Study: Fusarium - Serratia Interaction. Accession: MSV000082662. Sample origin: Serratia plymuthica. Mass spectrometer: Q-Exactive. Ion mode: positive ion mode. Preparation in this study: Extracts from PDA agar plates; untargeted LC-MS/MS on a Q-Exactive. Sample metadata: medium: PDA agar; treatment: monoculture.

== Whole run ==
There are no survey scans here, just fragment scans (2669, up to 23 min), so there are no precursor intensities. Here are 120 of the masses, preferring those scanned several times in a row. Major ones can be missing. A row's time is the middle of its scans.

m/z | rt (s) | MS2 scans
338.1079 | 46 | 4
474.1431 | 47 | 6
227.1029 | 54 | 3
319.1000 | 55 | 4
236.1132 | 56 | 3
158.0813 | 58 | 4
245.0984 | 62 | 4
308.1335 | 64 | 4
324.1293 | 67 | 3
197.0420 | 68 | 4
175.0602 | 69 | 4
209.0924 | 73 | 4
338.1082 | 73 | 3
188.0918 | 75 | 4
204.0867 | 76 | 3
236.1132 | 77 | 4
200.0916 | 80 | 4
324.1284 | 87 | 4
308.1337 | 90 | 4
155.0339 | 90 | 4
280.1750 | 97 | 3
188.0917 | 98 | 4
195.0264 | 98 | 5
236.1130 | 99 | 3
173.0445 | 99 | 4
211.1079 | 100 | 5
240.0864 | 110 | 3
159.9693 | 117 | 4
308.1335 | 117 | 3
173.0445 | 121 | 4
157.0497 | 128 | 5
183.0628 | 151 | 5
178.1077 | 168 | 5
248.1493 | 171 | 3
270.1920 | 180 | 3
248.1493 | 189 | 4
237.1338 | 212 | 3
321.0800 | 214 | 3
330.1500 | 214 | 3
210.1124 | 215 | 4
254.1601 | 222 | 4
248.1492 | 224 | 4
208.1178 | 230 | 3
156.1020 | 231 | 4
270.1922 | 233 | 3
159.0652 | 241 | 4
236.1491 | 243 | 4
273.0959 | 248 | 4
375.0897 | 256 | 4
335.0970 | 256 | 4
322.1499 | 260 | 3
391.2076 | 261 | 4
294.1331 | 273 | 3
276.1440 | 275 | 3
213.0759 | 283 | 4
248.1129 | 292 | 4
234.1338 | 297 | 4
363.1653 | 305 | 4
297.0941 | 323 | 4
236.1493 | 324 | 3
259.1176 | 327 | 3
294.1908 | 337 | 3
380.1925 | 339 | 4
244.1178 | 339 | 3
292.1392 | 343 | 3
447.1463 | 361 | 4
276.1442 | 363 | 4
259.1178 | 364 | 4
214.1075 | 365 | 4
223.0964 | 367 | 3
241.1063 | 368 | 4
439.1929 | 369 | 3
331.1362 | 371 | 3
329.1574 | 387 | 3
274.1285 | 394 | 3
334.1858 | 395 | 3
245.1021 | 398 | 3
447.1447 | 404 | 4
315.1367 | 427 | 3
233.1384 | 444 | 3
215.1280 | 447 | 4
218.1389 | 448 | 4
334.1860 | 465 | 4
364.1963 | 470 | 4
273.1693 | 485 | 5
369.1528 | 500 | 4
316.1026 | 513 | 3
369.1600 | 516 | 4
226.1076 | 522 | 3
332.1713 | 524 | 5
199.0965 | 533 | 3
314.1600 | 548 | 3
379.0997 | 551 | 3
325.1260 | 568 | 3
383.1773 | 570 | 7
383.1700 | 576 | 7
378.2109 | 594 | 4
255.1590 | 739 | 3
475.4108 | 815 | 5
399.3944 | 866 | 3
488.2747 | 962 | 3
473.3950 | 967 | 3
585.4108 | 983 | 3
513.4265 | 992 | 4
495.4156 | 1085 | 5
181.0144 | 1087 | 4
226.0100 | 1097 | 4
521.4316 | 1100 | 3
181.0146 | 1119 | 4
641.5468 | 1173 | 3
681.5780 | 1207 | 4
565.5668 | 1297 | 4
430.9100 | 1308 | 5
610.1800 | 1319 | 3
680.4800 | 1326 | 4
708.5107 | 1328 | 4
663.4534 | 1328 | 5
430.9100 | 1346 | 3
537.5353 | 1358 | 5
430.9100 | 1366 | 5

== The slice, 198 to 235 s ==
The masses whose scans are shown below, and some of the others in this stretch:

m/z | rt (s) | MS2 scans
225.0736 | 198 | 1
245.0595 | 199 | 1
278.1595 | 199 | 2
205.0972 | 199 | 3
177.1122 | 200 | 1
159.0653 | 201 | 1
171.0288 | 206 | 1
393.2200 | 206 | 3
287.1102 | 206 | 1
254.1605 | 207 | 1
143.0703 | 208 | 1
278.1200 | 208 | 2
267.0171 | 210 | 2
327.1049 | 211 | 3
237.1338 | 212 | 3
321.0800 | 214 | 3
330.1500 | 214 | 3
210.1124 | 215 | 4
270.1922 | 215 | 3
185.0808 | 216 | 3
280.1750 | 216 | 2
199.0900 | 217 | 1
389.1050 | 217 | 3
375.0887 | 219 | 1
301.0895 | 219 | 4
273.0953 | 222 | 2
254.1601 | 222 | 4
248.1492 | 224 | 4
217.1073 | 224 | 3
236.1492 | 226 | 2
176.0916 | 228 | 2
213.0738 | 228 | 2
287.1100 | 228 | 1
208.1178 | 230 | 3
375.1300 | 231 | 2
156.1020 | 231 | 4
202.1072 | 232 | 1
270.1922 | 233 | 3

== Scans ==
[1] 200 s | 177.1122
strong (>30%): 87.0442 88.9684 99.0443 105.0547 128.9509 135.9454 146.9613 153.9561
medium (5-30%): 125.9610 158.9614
Ion C8H17O4+, likely [M+H]+ of C8H16O4; structure open. Some main peaks are unassigned, so the spectrum may be mixed.

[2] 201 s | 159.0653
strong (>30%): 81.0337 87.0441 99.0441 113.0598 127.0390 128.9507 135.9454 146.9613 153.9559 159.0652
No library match. No formula scored well. Losses from the precursor: CH4O to 127.0390, CH2O2 to 113.0598, C2H4O2 to 99.0441. Small ions: 127.0390 C6H7O3+, 113.0598 C6H9O2+, 99.0441 C5H7O2+, 87.0441 C4H7O2+, 81.0337 C5H5O+.

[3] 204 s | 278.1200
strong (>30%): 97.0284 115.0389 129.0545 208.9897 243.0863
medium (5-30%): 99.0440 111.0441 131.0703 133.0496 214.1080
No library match. No formula scored well. Small ions: 111.0441 C6H7O2+, 97.0284 C5H5O2+.

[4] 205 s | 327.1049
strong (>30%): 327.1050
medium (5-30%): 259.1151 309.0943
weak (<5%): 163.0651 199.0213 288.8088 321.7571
Best ion formula, uncertain: C13H20NaO8+.
Peaks:
- m/z 199.0213 C6H8NaO6+
- m/z 309.0943 C13H18NaO7+ (loss of H2O)
- m/z 327.1050 C13H20NaO8+ precursor

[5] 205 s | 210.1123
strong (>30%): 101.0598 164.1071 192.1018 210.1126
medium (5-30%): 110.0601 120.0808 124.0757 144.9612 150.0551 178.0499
Composition C11H16NO3+; not identified further.
Peaks:
- m/z 101.0598 C5H9O2+
- m/z 110.0601 C6H8NO+
- m/z 120.0808 C8H10N+ (loss of C3H6O3)
- m/z 124.0757 C7H10NO+ (loss of C4H6O2)
- m/z 150.0551 C8H8NO2+ (loss of C3H8O)
- m/z 164.1071 C10H14NO+ (loss of CH2O2)
- m/z 192.1018 C11H14NO2+ (loss of H2O)
- m/z 210.1126 C11H16NO3+ precursor

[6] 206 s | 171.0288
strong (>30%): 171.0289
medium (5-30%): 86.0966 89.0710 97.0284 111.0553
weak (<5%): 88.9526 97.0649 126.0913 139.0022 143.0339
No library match. No formula scored well. Losses from the precursor: CO to 143.0339, CH4O to 139.0022, C2H2O3 to 97.0284. Small ions: 97.0284 C5H5O2+.

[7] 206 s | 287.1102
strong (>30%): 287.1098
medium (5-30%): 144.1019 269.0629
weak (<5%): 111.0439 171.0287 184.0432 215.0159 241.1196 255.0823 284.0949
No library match. No formula scored well.

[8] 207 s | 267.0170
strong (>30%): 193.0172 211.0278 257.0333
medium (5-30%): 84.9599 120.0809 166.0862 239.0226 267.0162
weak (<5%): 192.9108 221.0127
Likely metal adduct ion.

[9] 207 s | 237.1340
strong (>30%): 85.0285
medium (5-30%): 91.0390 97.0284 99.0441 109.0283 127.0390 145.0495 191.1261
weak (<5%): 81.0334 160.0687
Ion C10H21O6+, likely [M+H]+ of C10H20O6; structure open.
Ranked candidates for C10H20O6 [M+H]+:
- Butyl-a-glucopyranoside, CCCCOC1OC(CO)C(O)C(O)C1O, p=11%
- 2-butan-2-yloxy-6-(hydroxymethyl)oxane-3,4,5-triol, CCC(C)OC1OC(CO)C(O)C(O)C1O, p=5%
- 2-(hydroxymethyl)-6-(2-methylpropoxy)oxane-3,4,5-triol, CC(C)COC1OC(CO)C(O)C(O)C1O, p=5%
- not listed, p=79%
Peaks:
- m/z 81.0334 C5H5O+
- m/z 85.0285 C4H5O2+
- m/z 91.0390 C3H7O3+
- m/z 97.0284 C5H5O2+
- m/z 99.0441 C5H7O2+
- m/z 109.0283 C6H5O2+
- m/z 127.0390 C6H7O3+

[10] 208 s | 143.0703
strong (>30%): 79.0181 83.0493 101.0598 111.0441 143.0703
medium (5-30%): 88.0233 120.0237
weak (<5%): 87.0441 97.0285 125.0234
Composition C7H11O3+; not identified further.
Peaks:
- m/z 79.0181 C5H3O+
- m/z 83.0493 C5H7O+ (loss of C2H4O2)
- m/z 87.0441 C4H7O2+ (loss of C3H4O)
- m/z 101.0598 C5H9O2+ (loss of C2H2O)
- m/z 111.0441 C6H7O2+ (loss of CH4O)
- m/z 143.0703 C7H11O3+ precursor

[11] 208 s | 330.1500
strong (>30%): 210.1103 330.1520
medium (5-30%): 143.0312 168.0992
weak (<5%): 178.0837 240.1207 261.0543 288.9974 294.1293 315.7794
Ion C13H25NNaO7+, likely [M+Na]+ of C13H25NO7; structure open.
Peaks:
- m/z 143.0312 C4H8NaO4+
- m/z 168.0992 C7H15NNaO2+
- m/z 210.1103 C9H17NNaO3+
- m/z 240.1207 C10H19NNaO4+ (loss of C3H6O3)
- m/z 330.1520 C13H25NNaO7+ precursor

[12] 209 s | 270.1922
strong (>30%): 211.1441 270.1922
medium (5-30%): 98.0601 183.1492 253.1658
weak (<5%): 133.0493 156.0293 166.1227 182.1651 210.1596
Tentatively cyclo(L-Leu-Arg), CC(C)CC1NC(=O)C(CCCNC(=N)N)NC1=O or a related isomer (C12H23N5O2, [M+H]+). Class: Carboxylic acids and derivatives.
Ranked candidates for C12H23N5O2 [M+H]+:
- cyclo(L-Leu-Arg), CC(C)CC1NC(=O)C(CCCNC(=N)N)NC1=O, p=43%
- CCC(C)C1NC(=O)C(CCCNC(=N)N)NC1=O (in silico), p=7%
- not listed, p=50%
Peaks:
- m/z 98.0601 C5H8NO+
- m/z 183.1492 C10H19N2O+ (loss of C2H5N3O)
- m/z 211.1441 C11H19N2O2+ (loss of CH5N3)
- m/z 253.1658 C12H21N4O2+ (loss of NH3)
- m/z 270.1922 C12H24N5O2+ precursor

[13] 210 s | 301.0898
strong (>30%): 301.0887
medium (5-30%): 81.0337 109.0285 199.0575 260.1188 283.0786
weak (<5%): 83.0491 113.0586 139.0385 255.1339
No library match. No formula scored well. Losses from the precursor: H2O to 283.0786. Small ions: 109.0285 C6H5O2+, 83.0491 C5H7O+, 81.0337 C5H5O+.

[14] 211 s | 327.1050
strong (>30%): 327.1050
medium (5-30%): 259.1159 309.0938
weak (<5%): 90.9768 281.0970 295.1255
Best ion formula, uncertain: C13H20NaO8+.
Peaks:
- m/z 309.0938 C13H18NaO7+ (loss of H2O)
- m/z 327.1050 C13H20NaO8+ precursor

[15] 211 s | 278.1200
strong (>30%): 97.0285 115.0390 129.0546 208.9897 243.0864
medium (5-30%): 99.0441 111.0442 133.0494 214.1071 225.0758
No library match. No formula scored well. Small ions: 111.0442 C6H7O2+, 99.0441 C5H7O2+, 97.0285 C5H5O2+.

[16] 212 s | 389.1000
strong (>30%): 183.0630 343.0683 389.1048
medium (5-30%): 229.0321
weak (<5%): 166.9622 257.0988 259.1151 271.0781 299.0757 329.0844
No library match. Ranked ion formulas (unconfirmed): C19H21N2O3S2+, score 0.24.

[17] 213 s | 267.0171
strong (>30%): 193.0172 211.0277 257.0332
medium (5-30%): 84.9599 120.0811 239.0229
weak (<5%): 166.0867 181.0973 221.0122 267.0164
Likely metal adduct ion.

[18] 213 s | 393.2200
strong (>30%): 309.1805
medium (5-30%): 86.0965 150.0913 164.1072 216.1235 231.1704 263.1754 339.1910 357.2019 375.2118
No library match. No formula scored well. Small ions: 164.1072 C10H14NO+, 86.0965 C5H12N+. Commonly read as 86.0965 (leucine or isoleucine immonium), though other structures fit.

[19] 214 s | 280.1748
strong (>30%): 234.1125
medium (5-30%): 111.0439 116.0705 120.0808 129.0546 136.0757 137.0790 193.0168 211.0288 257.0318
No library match. No formula scored well. Small ions: 136.0757 C8H10NO+, 120.0808 C8H10N+, 116.0705 C5H10NO2+.

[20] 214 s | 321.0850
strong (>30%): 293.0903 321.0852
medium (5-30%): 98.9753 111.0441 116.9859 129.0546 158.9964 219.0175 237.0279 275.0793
Likely metal adduct ion.

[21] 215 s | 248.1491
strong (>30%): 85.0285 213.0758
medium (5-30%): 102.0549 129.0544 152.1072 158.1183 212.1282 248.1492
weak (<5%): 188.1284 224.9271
Ion C11H22NO5+, likely [M+H]+ of C11H21NO5; structure open.
Peaks:
- m/z 85.0285 C4H5O2+
- m/z 102.0549 C4H8NO2+
- m/z 129.0544 C6H9O3+
- m/z 152.1072 C9H14NO+
- m/z 158.1183 C8H16NO2+ (loss of C3H6O3)
- m/z 212.1282 C11H18NO3+ (loss of 2 H2O)
- m/z 248.1492 C11H22NO5+ precursor

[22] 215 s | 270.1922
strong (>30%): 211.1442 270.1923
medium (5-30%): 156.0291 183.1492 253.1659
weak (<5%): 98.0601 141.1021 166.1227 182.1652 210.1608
Tentatively cyclo(L-Leu-Arg), CC(C)CC1NC(=O)C(CCCNC(=N)N)NC1=O or a related isomer (C12H23N5O2, [M+H]+). Class: Carboxylic acids and derivatives.
Ranked candidates for C12H23N5O2 [M+H]+:
- cyclo(L-Leu-Arg), CC(C)CC1NC(=O)C(CCCNC(=N)N)NC1=O, p=36%
- CCC(C)C1NC(=O)C(CCCNC(=N)N)NC1=O (in silico), p=8%
- not listed, p=56%
Peaks:
- m/z 98.0601 C5H8NO+
- m/z 183.1492 C10H19N2O+ (loss of C2H5N3O)
- m/z 211.1442 C11H19N2O2+ (loss of CH5N3)
- m/z 253.1659 C12H21N4O2+ (loss of NH3)
- m/z 270.1923 C12H24N5O2+ precursor

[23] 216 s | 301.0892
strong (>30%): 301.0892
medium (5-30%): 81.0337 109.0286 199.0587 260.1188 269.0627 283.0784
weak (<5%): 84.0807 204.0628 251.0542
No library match. No formula scored well. Losses from the precursor: H2O to 283.0784, CH4O to 269.0627. Small ions: 109.0286 C6H5O2+, 84.0807 C5H10N+, 81.0337 C5H5O+. Commonly read as 84.0807 (lysine or pipecolate immonium), though other structures fit.

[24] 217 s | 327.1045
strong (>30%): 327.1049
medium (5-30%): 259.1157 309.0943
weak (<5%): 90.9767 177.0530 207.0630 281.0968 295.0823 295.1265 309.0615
Best ion formula, uncertain: C13H20NaO8+.
Peaks:
- m/z 177.0530 C8H10NaO3+
- m/z 207.0630 C9H12NaO4+
- m/z 309.0943 C13H18NaO7+ (loss of H2O)
- m/z 327.1049 C13H20NaO8+ precursor

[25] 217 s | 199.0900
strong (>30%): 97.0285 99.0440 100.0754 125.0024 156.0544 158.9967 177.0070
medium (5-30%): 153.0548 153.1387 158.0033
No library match. No formula scored well.

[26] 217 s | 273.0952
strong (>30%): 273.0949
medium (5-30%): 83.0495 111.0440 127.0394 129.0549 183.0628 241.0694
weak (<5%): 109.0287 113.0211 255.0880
Best ion formula, uncertain: C10H18NaO7+.
Peaks:
- m/z 83.0495 C5H7O+
- m/z 109.0287 C6H5O2+
- m/z 111.0440 C6H7O2+
- m/z 113.0211 C3H6NaO3+
- m/z 127.0394 C6H7O3+
- m/z 129.0549 C6H9O3+
- m/z 183.0628 C7H12NaO4+ (loss of C3H6O3)
- m/z 241.0694 C9H14NaO6+ (loss of CH4O)
- m/z 273.0949 C10H18NaO7+ precursor

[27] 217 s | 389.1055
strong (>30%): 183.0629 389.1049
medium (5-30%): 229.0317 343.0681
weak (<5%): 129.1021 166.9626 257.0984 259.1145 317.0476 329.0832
Ion C14H22NaO11+, likely [M+Na]+ of C14H22O11; structure open.
Peaks:
- m/z 183.0629 C7H12NaO4+
- m/z 229.0317 C7H10NaO7+
- m/z 257.0984 C10H18NaO6+
- m/z 259.1145 C10H20NaO6+
- m/z 317.0476 C10H14NaO10+ (loss of C4H8O)
- m/z 329.0832 C12H18NaO9+ (loss of C2H4O2)
- m/z 389.1049 C14H22NaO11+ precursor

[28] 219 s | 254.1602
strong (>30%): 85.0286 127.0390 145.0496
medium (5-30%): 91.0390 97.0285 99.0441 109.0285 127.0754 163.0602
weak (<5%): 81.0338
Ion C10H24NO6+, likely [M+NH4]+ of C10H20O6; structure open.
Ranked candidates for C10H20O6 [M+NH4]+:
- Butyl-a-glucopyranoside, CCCCOC1OC(CO)C(O)C(O)C1O, p=15%
- 2-butan-2-yloxy-6-(hydroxymethyl)oxane-3,4,5-triol, CCC(C)OC1OC(CO)C(O)C(O)C1O, p=9%
- 2-(hydroxymethyl)-6-(2-methylpropoxy)oxane-3,4,5-triol, CC(C)COC1OC(CO)C(O)C(O)C1O, p=7%
- n-butyl-beta-d-fructopyranoside, CCCCOC1(CO)OCC(O)C(O)C1O, p=3%
- not listed, p=66%
Peaks:
- m/z 85.0286 C4H5O2+
- m/z 91.0390 C3H7O3+
- m/z 97.0285 C5H5O2+
- m/z 99.0441 C5H7O2+
- m/z 109.0285 C6H5O2+
- m/z 127.0390 C6H7O3+
- m/z 127.0754 C7H11O2+

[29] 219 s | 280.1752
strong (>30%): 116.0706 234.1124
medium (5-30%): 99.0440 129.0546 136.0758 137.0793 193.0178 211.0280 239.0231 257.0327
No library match. No formula scored well. Small ions: 116.0706 C5H10NO2+.

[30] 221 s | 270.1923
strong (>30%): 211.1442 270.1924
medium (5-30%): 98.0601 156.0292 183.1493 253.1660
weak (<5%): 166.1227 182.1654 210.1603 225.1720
Tentatively cyclo(L-Leu-Arg), CC(C)CC1NC(=O)C(CCCNC(=N)N)NC1=O or a related isomer (C12H23N5O2, [M+H]+).
Ranked candidates for C12H23N5O2 [M+H]+:
- cyclo(L-Leu-Arg), CC(C)CC1NC(=O)C(CCCNC(=N)N)NC1=O, p=36%
- CCC(C)C1NC(=O)C(CCCNC(=N)N)NC1=O (in silico), p=8%
- not listed, p=56%
Peaks:
- m/z 98.0601 C5H8NO+
- m/z 183.1493 C10H19N2O+ (loss of C2H5N3O)
- m/z 211.1442 C11H19N2O2+ (loss of CH5N3)
- m/z 253.1660 C12H21N4O2+ (loss of NH3)
- m/z 270.1924 C12H24N5O2+ precursor

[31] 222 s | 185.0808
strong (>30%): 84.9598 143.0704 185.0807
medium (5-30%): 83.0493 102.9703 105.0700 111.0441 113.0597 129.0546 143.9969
Composition C9H13O4+; not identified further.
Peaks:
- m/z 83.0493 C5H7O+
- m/z 105.0700 C8H9+ (loss of CH4O4)
- m/z 111.0441 C6H7O2+ (loss of C3H6O2)
- m/z 113.0597 C6H9O2+ (loss of C3H4O2)
- m/z 129.0546 C6H9O3+ (loss of C3H4O)
- m/z 143.0704 C7H11O3+ (loss of C2H2O)
- m/z 185.0807 C9H13O4+ precursor

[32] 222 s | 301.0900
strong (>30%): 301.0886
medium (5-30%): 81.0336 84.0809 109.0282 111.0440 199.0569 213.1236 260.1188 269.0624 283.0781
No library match. No formula scored well. Small ions: 84.0809 C5H10N+, 81.0336 C5H5O+. Commonly read as 84.0809 (lysine or pipecolate immonium), though other structures fit.

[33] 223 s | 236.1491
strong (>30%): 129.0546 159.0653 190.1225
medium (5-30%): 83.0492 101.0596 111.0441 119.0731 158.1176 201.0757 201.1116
Ion C10H22NO5+, likely [M+NH4]+ of C10H18O5; structure open.
Ranked candidates for C10H18O5 [M+NH4]+:
- AA-BD linear, O=C(O)CCCCC(=O)OCCCCO, p=6%
- 6-(2-hydroxybutoxy)-6-oxohexanoic acid, CCC(O)COC(=O)CCCCC(=O)O, p=5%
- not listed, p=89%
Peaks:
- m/z 83.0492 C5H7O+
- m/z 101.0596 C5H9O2+
- m/z 111.0441 C6H7O2+
- m/z 129.0546 C6H9O3+
- m/z 158.1176 C8H16NO2+ (loss of C2H6O3)
- m/z 159.0653 C7H11O4+
- m/z 201.1116 C10H17O4+ (loss of H2O + NH3)

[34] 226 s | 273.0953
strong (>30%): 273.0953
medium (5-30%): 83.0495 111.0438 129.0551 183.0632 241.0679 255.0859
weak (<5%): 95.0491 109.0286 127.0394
Best ion formula, uncertain: C10H18NaO7+.
Peaks:
- m/z 83.0495 C5H7O+
- m/z 95.0491 C6H7O+
- m/z 109.0286 C6H5O2+
- m/z 111.0438 C6H7O2+
- m/z 127.0394 C6H7O3+
- m/z 129.0551 C6H9O3+
- m/z 183.0632 C7H12NaO4+ (loss of C3H6O3)
- m/z 241.0679 C9H14NaO6+ (loss of CH4O)
- m/z 273.0953 C10H18NaO7+ precursor

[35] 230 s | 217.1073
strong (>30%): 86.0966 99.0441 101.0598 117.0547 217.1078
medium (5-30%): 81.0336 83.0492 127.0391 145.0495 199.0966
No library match. No formula scored well. Small ions: 127.0391 C6H7O3+, 117.0547 C5H9O3+, 101.0598 C5H9O2+, 99.0441 C5H7O2+, 86.0966 C5H12N+, 83.0492 C5H7O+, 81.0336 C5H5O+. Commonly read as 86.0966 (leucine or isoleucine immonium), though other structures fit.

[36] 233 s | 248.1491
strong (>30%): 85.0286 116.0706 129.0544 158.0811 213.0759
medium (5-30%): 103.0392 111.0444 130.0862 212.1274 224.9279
Ion C11H22NO5+, likely [M+H]+ of C11H21NO5; structure open.
Peaks:
- m/z 85.0286 C4H5O2+
- m/z 103.0392 C4H7O3+
- m/z 111.0444 C6H7O2+
- m/z 116.0706 C5H10NO2+
- m/z 129.0544 C6H9O3+
- m/z 130.0862 C6H12NO2+
- m/z 158.0811 C7H12NO3+ (loss of C4H10O2)
- m/z 212.1274 C11H18NO3+ (loss of 2 H2O)

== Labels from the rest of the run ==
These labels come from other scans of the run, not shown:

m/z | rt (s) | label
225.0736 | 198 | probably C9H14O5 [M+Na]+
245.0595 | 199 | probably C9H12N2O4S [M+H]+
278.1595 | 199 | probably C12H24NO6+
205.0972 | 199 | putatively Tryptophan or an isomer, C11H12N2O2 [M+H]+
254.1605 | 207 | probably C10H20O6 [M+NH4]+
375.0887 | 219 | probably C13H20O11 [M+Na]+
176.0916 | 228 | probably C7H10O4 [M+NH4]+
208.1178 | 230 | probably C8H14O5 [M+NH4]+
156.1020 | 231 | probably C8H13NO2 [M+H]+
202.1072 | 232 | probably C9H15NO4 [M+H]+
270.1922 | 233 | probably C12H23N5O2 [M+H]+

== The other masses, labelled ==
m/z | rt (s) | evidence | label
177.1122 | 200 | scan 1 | probably C8H16O4 [M+H]+ (the spectrum may be mixed)
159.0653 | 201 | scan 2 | not assigned
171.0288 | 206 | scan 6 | not assigned
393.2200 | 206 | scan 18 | not assigned
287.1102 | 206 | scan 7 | not assigned
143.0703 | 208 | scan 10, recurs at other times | C7H11O3+ (perhaps background, or a peak's tail)
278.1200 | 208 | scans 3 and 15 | not assigned
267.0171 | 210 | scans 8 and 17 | probably a metal adduct ion
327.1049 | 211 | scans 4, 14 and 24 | tentatively C13H20NaO8+
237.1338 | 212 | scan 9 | probably C10H20O6 [M+H]+
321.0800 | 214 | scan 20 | probably a metal adduct ion
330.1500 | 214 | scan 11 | probably C13H25NO7 [M+Na]+
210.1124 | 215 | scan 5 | C11H16NO3+
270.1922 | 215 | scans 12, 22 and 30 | tentatively cyclo(L-Leu-Arg) or an isomer, C12H23N5O2 [M+H]+
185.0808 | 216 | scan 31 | C9H13O4+
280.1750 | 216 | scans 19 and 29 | not assigned
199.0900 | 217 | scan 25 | not assigned
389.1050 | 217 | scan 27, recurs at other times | probably C14H22O11 [M+Na]+ (perhaps background, or a peak's tail)
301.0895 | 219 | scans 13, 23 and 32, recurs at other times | not assigned (perhaps background, or a peak's tail)
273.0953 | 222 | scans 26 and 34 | tentatively C10H18NaO7+
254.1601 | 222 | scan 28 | probably C10H20O6 [M+NH4]+
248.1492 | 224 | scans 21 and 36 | probably C11H21NO5 [M+H]+
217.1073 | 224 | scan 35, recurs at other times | not assigned (perhaps background, or a peak's tail)
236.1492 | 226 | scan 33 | probably C10H18O5 [M+NH4]+
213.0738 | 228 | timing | probably [M+Na]+ of the molecule that gives 208.1178 (C8H14O5)
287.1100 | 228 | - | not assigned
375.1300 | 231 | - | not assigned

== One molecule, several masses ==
- At 230 s, 2 masses probably come from one molecule, C8H14O5: 208.1178 [M+NH4]+ and 213.0738 [M+Na]+.